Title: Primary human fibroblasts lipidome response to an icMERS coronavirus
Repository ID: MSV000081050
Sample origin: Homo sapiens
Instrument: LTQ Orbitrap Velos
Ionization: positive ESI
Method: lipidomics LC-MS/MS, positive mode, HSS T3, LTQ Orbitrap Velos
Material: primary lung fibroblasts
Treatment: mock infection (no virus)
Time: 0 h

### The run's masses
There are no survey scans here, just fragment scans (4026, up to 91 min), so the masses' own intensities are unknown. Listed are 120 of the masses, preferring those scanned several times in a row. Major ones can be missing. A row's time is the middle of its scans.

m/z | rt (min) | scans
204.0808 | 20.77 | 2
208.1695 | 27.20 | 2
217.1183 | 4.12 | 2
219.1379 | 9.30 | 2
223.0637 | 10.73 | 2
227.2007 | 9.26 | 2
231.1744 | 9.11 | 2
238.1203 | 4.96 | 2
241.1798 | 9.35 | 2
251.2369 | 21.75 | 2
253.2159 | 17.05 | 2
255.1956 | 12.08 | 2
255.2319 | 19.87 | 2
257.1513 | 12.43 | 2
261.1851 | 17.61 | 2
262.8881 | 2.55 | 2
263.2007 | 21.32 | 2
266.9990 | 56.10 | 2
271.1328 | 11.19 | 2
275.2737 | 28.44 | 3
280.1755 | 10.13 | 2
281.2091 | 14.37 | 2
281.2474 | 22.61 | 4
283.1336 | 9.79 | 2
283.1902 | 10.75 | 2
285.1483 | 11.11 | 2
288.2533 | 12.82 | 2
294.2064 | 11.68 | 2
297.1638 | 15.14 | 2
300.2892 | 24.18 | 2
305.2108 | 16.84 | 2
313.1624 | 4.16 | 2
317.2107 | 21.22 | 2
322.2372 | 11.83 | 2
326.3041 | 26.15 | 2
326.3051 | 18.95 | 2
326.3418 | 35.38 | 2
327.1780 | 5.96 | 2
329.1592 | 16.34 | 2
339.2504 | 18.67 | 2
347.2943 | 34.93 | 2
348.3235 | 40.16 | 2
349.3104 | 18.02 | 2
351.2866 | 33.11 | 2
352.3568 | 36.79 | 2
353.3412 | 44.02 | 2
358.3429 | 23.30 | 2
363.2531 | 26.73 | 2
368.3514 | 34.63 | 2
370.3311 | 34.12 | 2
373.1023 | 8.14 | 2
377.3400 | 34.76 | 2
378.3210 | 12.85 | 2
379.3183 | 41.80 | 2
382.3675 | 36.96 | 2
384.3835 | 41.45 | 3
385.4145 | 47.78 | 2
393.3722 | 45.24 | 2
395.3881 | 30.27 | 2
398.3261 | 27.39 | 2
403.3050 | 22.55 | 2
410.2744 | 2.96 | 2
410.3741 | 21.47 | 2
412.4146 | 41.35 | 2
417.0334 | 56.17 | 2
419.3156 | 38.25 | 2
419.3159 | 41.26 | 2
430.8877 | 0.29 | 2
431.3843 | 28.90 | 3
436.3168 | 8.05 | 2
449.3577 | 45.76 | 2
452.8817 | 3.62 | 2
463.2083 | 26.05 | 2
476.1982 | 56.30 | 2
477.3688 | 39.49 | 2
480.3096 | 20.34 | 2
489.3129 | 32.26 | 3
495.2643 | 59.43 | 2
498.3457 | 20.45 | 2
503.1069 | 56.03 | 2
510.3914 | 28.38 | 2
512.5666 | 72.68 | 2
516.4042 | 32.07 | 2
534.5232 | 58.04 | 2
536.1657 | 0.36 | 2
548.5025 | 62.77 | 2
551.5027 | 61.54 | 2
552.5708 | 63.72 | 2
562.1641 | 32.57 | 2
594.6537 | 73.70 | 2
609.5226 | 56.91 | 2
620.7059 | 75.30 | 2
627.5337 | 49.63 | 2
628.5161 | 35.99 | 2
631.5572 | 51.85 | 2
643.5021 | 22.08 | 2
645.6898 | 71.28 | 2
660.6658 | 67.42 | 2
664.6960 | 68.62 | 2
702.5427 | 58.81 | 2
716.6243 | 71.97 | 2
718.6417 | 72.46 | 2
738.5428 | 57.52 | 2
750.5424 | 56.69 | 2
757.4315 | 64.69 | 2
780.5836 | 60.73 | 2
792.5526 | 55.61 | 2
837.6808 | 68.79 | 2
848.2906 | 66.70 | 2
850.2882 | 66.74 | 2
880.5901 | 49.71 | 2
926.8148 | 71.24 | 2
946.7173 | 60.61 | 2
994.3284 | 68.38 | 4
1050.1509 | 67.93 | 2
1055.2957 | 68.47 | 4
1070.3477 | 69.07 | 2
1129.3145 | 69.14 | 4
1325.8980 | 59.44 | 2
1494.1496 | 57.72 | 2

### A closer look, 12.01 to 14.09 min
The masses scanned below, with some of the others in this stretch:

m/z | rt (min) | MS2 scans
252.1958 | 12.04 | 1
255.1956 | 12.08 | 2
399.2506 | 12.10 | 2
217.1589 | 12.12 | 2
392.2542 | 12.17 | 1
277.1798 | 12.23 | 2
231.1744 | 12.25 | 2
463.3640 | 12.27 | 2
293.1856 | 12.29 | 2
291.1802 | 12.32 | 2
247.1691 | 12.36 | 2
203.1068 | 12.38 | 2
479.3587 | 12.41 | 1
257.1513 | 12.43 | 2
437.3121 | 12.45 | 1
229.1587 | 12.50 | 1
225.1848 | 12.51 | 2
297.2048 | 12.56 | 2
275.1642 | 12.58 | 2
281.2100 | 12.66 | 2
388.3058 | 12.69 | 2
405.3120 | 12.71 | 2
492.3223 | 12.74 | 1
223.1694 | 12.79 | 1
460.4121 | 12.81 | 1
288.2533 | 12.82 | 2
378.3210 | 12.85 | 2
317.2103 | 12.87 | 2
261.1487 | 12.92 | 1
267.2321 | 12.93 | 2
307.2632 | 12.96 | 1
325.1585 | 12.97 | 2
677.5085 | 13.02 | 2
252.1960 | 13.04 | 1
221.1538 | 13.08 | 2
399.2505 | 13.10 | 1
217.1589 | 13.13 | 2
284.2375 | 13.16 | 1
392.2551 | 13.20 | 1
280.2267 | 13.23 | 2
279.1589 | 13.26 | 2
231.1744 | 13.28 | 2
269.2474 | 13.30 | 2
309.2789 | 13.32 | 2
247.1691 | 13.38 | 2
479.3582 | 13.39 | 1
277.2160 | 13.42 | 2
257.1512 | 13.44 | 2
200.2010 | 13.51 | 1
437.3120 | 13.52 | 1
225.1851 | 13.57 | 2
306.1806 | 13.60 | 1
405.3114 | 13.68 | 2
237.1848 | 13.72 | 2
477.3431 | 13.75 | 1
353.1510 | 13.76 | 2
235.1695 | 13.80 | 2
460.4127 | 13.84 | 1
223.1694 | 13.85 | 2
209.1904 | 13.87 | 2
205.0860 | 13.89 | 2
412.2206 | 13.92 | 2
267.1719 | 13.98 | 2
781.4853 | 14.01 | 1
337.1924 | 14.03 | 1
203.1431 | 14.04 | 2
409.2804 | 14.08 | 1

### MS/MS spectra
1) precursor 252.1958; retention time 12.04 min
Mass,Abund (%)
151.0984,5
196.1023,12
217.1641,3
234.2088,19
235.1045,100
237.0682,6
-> Ion formula probably C15H26NO2+. Another ion of the same compound would help confirm this. Some main peaks are unassigned, so the spectrum may be mixed.

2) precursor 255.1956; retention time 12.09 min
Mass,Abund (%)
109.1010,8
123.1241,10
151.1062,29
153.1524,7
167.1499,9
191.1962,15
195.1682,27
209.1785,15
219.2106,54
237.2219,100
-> The ion is C15H27O3+. A better scan would help confirm this. Some main peaks are unassigned, so the spectrum may be mixed.

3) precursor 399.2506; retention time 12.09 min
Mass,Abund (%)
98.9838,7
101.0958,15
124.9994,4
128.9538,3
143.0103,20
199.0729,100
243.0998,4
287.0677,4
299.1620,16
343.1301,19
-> Likely Tri(butoxyethyl)phosphate, CCCCOCCOP(=O)(OCCOCCCC)OCCOCCCC (C18H39O7P, [M+H]+). Confidence 0.90. Class: Organic phosphoric acids and derivatives.
Possible structures for C18H39O7P [M+H]+ (probability):
Tri(butoxyethyl)phosphate, CCCCOCCOP(=O)(OCCOCCCC)OCCOCCCC: 90%
something else: 10%
Peak formulas, by exact mass:
98.9838: H4O4P+
101.0958: C6H13O+ from *CCOCCCC
124.9994: C2H6O4P+
143.0103: C2H8O5P+
199.0729: C6H16O5P+
243.0998: C8H20O6P+
299.1620: C12H28O6P+ from *OP(=O)(OCCOCCCC)OCCOCCCC

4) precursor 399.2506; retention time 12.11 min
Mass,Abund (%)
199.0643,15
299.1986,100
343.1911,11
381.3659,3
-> Likely Tri(butoxyethyl)phosphate, CCCCOCCOP(=O)(OCCOCCCC)OCCOCCCC (C18H39O7P, [M+H]+). Confidence 0.80. Class: Organic phosphoric acids and derivatives. A better scan would help confirm this.
Possible structures for C18H39O7P [M+H]+ (probability):
Tri(butoxyethyl)phosphate, CCCCOCCOP(=O)(OCCOCCCC)OCCOCCCC: 80%
something else: 20%
Peak formulas, by exact mass:
299.1986: C13H32O5P+

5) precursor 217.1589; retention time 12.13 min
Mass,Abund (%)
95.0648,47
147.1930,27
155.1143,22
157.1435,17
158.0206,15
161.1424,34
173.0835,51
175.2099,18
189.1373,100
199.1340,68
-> The ion is C15H21O+. A better scan would help confirm this. Some main peaks are unassigned, so the spectrum may be mixed.

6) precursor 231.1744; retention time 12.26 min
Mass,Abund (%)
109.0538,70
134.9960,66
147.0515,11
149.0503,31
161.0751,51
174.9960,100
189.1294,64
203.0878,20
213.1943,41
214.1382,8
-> The ion is C16H23O+. A better scan would help confirm this. Some main peaks are unassigned, so the spectrum may be mixed.

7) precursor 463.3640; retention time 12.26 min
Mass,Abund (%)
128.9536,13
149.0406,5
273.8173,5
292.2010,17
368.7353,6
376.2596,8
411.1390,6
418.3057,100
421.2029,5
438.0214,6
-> Losses from the precursor: C2H7N to 418.3057. Formula candidates: C26H47N4O3+ 0.10. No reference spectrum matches.

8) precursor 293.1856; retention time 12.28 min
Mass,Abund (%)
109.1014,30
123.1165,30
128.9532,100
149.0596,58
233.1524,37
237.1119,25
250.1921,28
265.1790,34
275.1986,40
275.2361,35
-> Ion formula probably C16H25N2O3+.

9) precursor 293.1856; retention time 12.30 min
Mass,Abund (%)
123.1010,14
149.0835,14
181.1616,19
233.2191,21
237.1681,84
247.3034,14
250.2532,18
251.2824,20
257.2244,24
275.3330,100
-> Ion formula probably C16H25N2O3+. Some main peaks are unassigned, so the spectrum may be mixed.

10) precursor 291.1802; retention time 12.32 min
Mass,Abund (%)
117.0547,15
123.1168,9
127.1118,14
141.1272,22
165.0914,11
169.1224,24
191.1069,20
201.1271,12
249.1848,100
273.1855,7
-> Ion formula probably C14H27O6+. Another ion of the same compound would help confirm this.

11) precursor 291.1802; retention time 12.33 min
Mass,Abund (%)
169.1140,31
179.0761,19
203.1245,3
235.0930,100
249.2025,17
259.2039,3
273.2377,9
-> Ion formula probably C14H27O6+. Another ion of the same compound would help confirm this. Some main peaks are unassigned, so the spectrum may be mixed.

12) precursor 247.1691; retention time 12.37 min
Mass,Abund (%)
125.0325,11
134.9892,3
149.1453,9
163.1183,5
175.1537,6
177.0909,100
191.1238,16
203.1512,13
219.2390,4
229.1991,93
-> Ion formula probably C16H23O2+. Some main peaks are unassigned, so the spectrum may be mixed.

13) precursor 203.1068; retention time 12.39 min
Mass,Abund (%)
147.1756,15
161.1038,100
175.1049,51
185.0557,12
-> Ion formula probably C13H15O2+. A better scan would help confirm this. Some main peaks are unassigned, so the spectrum may be mixed.

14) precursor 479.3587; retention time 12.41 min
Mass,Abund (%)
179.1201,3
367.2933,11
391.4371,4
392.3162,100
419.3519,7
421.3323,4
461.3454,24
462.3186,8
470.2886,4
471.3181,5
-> Formula candidates: C26H47N4O4+ 0.21. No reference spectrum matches.

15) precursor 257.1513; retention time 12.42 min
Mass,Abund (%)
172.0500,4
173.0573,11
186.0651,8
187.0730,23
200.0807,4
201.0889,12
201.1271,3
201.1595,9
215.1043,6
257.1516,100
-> Likely formula C15H22O2 ([M+Na]+, ion C15H22NaO2+). Another ion of the same compound would help confirm this. Confidence 0.82.
Peak formulas, by exact mass:
172.0500: C9H9NaO2+•
173.0573: C9H10NaO2+ (C6H12 lost)
186.0651: C10H11NaO2+•
187.0730: C10H12NaO2+ (C5H10 lost)
200.0807: C11H13NaO2+•
201.0889: C11H14NaO2+ (C4H8 lost)
201.1271: C14H17O+
215.1043: C12H16NaO2+ (C3H6 lost)
257.1516: C15H22NaO2+ (precursor)

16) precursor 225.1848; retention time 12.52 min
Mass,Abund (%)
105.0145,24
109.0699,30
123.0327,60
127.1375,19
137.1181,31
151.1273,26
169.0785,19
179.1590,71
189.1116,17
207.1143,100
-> The ion is C14H25O2+. A better scan would help confirm this. Some main peaks are unassigned, so the spectrum may be mixed.

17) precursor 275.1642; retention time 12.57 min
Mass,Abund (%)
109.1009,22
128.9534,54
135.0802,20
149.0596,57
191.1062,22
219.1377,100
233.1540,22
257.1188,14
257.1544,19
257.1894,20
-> Losses from the precursor: H2O to 257.1544, C2H2O to 233.1540. Small ions: 135.0802 C9H11O+, 109.1009 C8H13+. No formula scored well. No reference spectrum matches.

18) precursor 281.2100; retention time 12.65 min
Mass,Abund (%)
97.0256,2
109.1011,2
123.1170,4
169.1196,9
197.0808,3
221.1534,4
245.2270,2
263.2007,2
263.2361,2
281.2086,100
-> Small ions: 123.1170 C9H15+, 109.1011 C8H13+. No formula scored well. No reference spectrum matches.

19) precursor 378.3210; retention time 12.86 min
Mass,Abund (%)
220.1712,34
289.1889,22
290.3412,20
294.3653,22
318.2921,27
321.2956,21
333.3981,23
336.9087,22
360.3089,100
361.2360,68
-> Ion formula probably C20H44NO5+. Some main peaks are unassigned, so the spectrum may be mixed.

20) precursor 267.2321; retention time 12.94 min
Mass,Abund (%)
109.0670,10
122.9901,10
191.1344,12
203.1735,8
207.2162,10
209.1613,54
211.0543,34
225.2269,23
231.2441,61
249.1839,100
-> Ion formula probably C17H31O2+. A better scan would help confirm this. Some main peaks are unassigned, so the spectrum may be mixed.

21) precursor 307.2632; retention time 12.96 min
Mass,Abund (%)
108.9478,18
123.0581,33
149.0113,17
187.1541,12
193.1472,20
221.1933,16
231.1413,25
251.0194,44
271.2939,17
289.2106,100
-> No formula scored well. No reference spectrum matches.

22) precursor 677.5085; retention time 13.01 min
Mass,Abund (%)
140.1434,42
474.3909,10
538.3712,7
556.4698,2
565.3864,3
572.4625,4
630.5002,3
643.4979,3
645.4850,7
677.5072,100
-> Small ions: 140.1434 C9H18N+. Formula candidates: C39H69N2O7+ 0.42. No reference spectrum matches.

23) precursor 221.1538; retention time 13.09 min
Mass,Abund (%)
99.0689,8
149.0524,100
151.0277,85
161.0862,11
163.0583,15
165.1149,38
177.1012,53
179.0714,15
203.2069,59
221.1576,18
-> The ion is C14H21O2+. A better scan would help confirm this. Some main peaks are unassigned, so the spectrum may be mixed.

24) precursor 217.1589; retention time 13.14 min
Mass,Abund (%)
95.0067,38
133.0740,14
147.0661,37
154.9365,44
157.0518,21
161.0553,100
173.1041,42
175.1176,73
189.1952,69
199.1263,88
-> The ion is C15H21O+. A better scan would help confirm this. Some main peaks are unassigned, so the spectrum may be mixed.

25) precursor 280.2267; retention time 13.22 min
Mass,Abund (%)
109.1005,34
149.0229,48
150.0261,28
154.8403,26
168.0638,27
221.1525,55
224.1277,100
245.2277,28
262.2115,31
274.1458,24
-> Ion formula probably C17H30NO2+.

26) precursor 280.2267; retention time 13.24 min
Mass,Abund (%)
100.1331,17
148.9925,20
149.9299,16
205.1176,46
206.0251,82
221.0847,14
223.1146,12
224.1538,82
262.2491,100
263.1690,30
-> Ion formula probably C17H30NO2+. Some main peaks are unassigned, so the spectrum may be mixed.

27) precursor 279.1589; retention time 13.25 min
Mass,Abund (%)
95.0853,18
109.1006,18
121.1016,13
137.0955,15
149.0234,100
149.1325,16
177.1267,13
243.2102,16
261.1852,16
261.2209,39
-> Likely formula C16H22O4 ([M+H]+, ion C16H23O4+). Confidence 0.71. Class: Benzene and substituted derivatives.
Possible structures for C16H22O4 [M+H]+ (probability):
Dibutyl phthalate, CCCCOC(=O)c1ccccc1C(=O)OCCCC: 10%
Octyl hydrogen phthalate, CCCCCCCCOC(=O)c1ccccc1C(=O)O: 3%
Diisobutyl phthalate, CC(C)COC(=O)c1ccccc1C(=O)OCC(C)C: 3%
something else: 84%
Peak formulas, by exact mass:
95.0853: C7H11+
109.1006: C8H13+
121.1016: C9H13+
137.0955: C9H13O+
149.0234: C8H5O3+
149.1325: C11H17+
177.1267: C12H17O+

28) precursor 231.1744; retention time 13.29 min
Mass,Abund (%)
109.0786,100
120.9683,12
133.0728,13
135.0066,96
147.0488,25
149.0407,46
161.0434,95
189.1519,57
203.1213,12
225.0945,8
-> The ion is C16H23O+. A better scan would help confirm this. Some main peaks are unassigned, so the spectrum may be mixed.

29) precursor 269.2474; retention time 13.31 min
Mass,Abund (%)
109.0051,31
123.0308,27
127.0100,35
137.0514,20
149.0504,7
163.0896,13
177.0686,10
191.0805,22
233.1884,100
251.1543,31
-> The ion is C17H33O2+. A better scan would help confirm this. Some main peaks are unassigned, so the spectrum may be mixed.

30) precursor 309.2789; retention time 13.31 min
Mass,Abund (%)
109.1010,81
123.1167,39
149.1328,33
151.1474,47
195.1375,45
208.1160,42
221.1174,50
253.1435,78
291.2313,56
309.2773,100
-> Likely formula C20H36O2 ([M+H]+, ion C20H37O2+). Confidence 0.85.
Peak formulas, by exact mass:
109.1010: C8H13+
123.1167: C9H15+
149.1328: C11H17+
151.1474: C11H19+
195.1375: C12H19O2+
309.2773: C20H37O2+ (precursor)

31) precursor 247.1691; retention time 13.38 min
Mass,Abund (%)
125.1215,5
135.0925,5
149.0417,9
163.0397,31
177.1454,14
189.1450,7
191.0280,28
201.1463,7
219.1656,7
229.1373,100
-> The ion is C16H23O2+. A better scan would help confirm this. Some main peaks are unassigned, so the spectrum may be mixed.

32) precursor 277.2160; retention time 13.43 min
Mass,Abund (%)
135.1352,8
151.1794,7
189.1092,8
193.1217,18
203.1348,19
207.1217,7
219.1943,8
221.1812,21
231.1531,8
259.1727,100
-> The ion is C18H29O2+. A better scan would help confirm this. Some main peaks are unassigned, so the spectrum may be mixed.

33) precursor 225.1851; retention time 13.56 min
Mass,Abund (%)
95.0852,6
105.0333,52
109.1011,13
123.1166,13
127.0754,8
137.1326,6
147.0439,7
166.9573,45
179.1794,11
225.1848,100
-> Likely formula C14H24O2 ([M+H]+, ion C14H25O2+).

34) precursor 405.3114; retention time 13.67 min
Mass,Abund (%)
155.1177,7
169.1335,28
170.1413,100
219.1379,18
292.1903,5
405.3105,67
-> Formula candidates: C24H41N2O3+ 0.84. The first would be C24H40N2O3 as [M+H]+. Under C24H41N2O3+: assigned product ions: 292.1903 C17H26NO3+, 219.1379 C14H19O2+, 169.1335 C9H17N2O+, 155.1177 C8H15N2O+. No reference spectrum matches.

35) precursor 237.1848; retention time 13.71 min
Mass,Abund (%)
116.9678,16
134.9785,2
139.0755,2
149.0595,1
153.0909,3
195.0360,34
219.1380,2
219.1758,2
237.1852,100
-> Likely formula C15H24O2 ([M+H]+, ion C15H25O2+).

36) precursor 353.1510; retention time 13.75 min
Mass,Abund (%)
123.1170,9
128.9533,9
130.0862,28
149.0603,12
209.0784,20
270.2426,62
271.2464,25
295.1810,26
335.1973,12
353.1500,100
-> Small ions: 130.0862 C6H12NO2+, 123.1170 C9H15+. No formula scored well. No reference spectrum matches.

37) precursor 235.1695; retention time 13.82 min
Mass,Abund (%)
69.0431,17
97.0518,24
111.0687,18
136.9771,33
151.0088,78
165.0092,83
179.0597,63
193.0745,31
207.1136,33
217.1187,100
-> Ion formula probably C15H23O2+. A better scan would help confirm this. Some main peaks are unassigned, so the spectrum may be mixed.

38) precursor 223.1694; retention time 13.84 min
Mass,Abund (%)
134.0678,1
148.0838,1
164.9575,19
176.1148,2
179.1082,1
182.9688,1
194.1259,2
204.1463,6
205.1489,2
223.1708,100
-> No formula scored well. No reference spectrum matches.

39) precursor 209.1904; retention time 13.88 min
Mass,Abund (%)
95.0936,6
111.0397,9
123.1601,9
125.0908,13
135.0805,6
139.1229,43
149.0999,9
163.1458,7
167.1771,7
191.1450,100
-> The ion is C14H25O+. A better scan would help confirm this. Some main peaks are unassigned, so the spectrum may be mixed.

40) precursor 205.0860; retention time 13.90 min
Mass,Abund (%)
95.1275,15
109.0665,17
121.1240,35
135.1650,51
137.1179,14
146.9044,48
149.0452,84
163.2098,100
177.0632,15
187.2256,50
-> Likely inorganic or metal-containing ion. A better scan would help confirm this. Confidence 0.78.

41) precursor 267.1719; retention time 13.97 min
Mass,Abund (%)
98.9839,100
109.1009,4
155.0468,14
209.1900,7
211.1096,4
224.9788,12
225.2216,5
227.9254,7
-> Likely Tributyl phosphate, CCCCOP(=O)(OCCCC)OCCCC (C12H27O4P, [M+H]+). Confidence 0.87. Class: Organic phosphoric acids and derivatives.
Possible structures for C12H27O4P [M+H]+ (probability):
Tributyl phosphate, CCCCOP(=O)(OCCCC)OCCCC: 87%
something else: 13%
Peak formulas, by exact mass:
98.9839: H4O4P+
155.0468: C4H12O4P+
211.1096: C8H20O4P+ from *OP(=O)(OCCCC)OCCCC

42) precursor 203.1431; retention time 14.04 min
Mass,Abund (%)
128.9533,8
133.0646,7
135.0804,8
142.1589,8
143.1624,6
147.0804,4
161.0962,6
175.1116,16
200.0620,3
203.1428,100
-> Ion formula probably C14H19O+. Confidence 0.85.
Peak formulas, by exact mass:
133.0646: C9H9O+ (C5H10 lost)
135.0804: C9H11O+ (C5H8 lost)
147.0804: C10H11O+ (C4H8 lost)
161.0962: C11H13O+ (C3H6 lost)
175.1116: C12H15O+ (C2H4 lost)
203.1428: C14H19O+ (precursor)

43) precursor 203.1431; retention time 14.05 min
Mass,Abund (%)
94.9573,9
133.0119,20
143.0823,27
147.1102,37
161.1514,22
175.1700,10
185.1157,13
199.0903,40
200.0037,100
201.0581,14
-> Ion formula probably C14H19O+. A better scan would help confirm this. Some main peaks are unassigned, so the spectrum may be mixed.

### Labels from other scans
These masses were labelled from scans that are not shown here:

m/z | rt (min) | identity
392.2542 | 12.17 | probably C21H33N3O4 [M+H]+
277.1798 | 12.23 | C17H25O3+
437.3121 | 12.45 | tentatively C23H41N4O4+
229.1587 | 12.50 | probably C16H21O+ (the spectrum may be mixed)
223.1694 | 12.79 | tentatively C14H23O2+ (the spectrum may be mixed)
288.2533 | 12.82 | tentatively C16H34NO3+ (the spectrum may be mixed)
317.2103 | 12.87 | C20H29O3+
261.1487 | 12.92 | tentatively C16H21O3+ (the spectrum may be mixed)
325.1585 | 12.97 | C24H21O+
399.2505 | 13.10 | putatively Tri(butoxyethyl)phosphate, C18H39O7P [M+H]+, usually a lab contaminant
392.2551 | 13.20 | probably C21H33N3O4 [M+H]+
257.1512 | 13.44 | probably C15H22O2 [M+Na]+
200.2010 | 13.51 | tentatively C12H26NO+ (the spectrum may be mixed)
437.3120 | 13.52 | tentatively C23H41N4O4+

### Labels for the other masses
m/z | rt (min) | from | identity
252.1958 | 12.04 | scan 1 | tentatively C15H26NO2+ (the spectrum may be mixed)
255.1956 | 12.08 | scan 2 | probably C15H27O3+ (the spectrum may be mixed)
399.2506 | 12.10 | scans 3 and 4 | likely Tri(butoxyethyl)phosphate, C18H39O7P [M+H]+, usually a lab contaminant
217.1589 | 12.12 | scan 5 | probably C15H21O+ (the spectrum may be mixed)
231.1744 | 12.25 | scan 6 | probably C16H23O+ (the spectrum may be mixed)
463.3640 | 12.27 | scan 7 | unassigned
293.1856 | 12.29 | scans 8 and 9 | tentatively C16H25N2O3+
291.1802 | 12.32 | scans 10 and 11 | tentatively C14H27O6+
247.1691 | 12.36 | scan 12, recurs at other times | tentatively C16H23O2+ (the spectrum may be mixed) (perhaps background, or a peak's tail)
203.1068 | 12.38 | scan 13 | tentatively C13H15O2+ (the spectrum may be mixed)
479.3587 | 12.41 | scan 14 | unassigned
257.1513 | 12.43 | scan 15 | probably C15H22O2 [M+Na]+
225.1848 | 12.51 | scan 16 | probably C14H25O2+ (the spectrum may be mixed)
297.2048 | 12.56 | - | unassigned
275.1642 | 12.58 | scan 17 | unassigned
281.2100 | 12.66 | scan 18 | unassigned
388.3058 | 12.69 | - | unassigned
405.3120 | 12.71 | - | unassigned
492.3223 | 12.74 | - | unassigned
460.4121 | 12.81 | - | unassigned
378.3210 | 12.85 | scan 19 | tentatively C20H44NO5+ (the spectrum may be mixed)
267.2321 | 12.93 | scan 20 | tentatively C17H31O2+ (the spectrum may be mixed)
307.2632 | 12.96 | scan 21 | unassigned
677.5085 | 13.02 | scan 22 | unassigned
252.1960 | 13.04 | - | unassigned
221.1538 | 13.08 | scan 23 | probably C14H21O2+ (the spectrum may be mixed)
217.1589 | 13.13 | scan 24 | probably C15H21O+ (the spectrum may be mixed)
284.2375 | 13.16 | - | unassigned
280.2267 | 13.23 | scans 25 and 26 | tentatively C17H30NO2+
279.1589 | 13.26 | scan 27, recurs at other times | probably C16H22O4 [M+H]+ (perhaps background, or a peak's tail)
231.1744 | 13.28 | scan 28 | probably C16H23O+ (the spectrum may be mixed)
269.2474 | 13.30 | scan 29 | probably C17H33O2+ (the spectrum may be mixed)
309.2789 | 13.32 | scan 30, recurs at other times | probably C20H36O2 [M+H]+ (perhaps background, or a peak's tail)
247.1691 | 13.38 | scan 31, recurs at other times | probably C16H23O2+ (the spectrum may be mixed) (perhaps background, or a peak's tail)
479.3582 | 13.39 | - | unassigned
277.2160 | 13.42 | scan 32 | probably C18H29O2+ (the spectrum may be mixed)
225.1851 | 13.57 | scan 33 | probably C14H24O2 [M+H]+
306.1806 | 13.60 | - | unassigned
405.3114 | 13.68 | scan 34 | unassigned
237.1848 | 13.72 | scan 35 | probably C15H24O2 [M+H]+
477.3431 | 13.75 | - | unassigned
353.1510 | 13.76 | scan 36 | unassigned
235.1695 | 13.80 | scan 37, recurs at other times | tentatively C15H23O2+ (the spectrum may be mixed) (perhaps background, or a peak's tail)
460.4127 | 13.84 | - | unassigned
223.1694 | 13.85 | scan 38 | unassigned
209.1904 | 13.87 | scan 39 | probably C14H25O+ (the spectrum may be mixed)
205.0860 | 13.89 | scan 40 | probably an inorganic or metal-containing ion
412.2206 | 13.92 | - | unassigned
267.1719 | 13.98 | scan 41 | likely Tributyl phosphate, C12H27O4P [M+H]+, usually a lab contaminant
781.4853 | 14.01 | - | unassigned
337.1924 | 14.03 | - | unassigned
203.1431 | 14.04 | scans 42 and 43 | tentatively C14H19O+
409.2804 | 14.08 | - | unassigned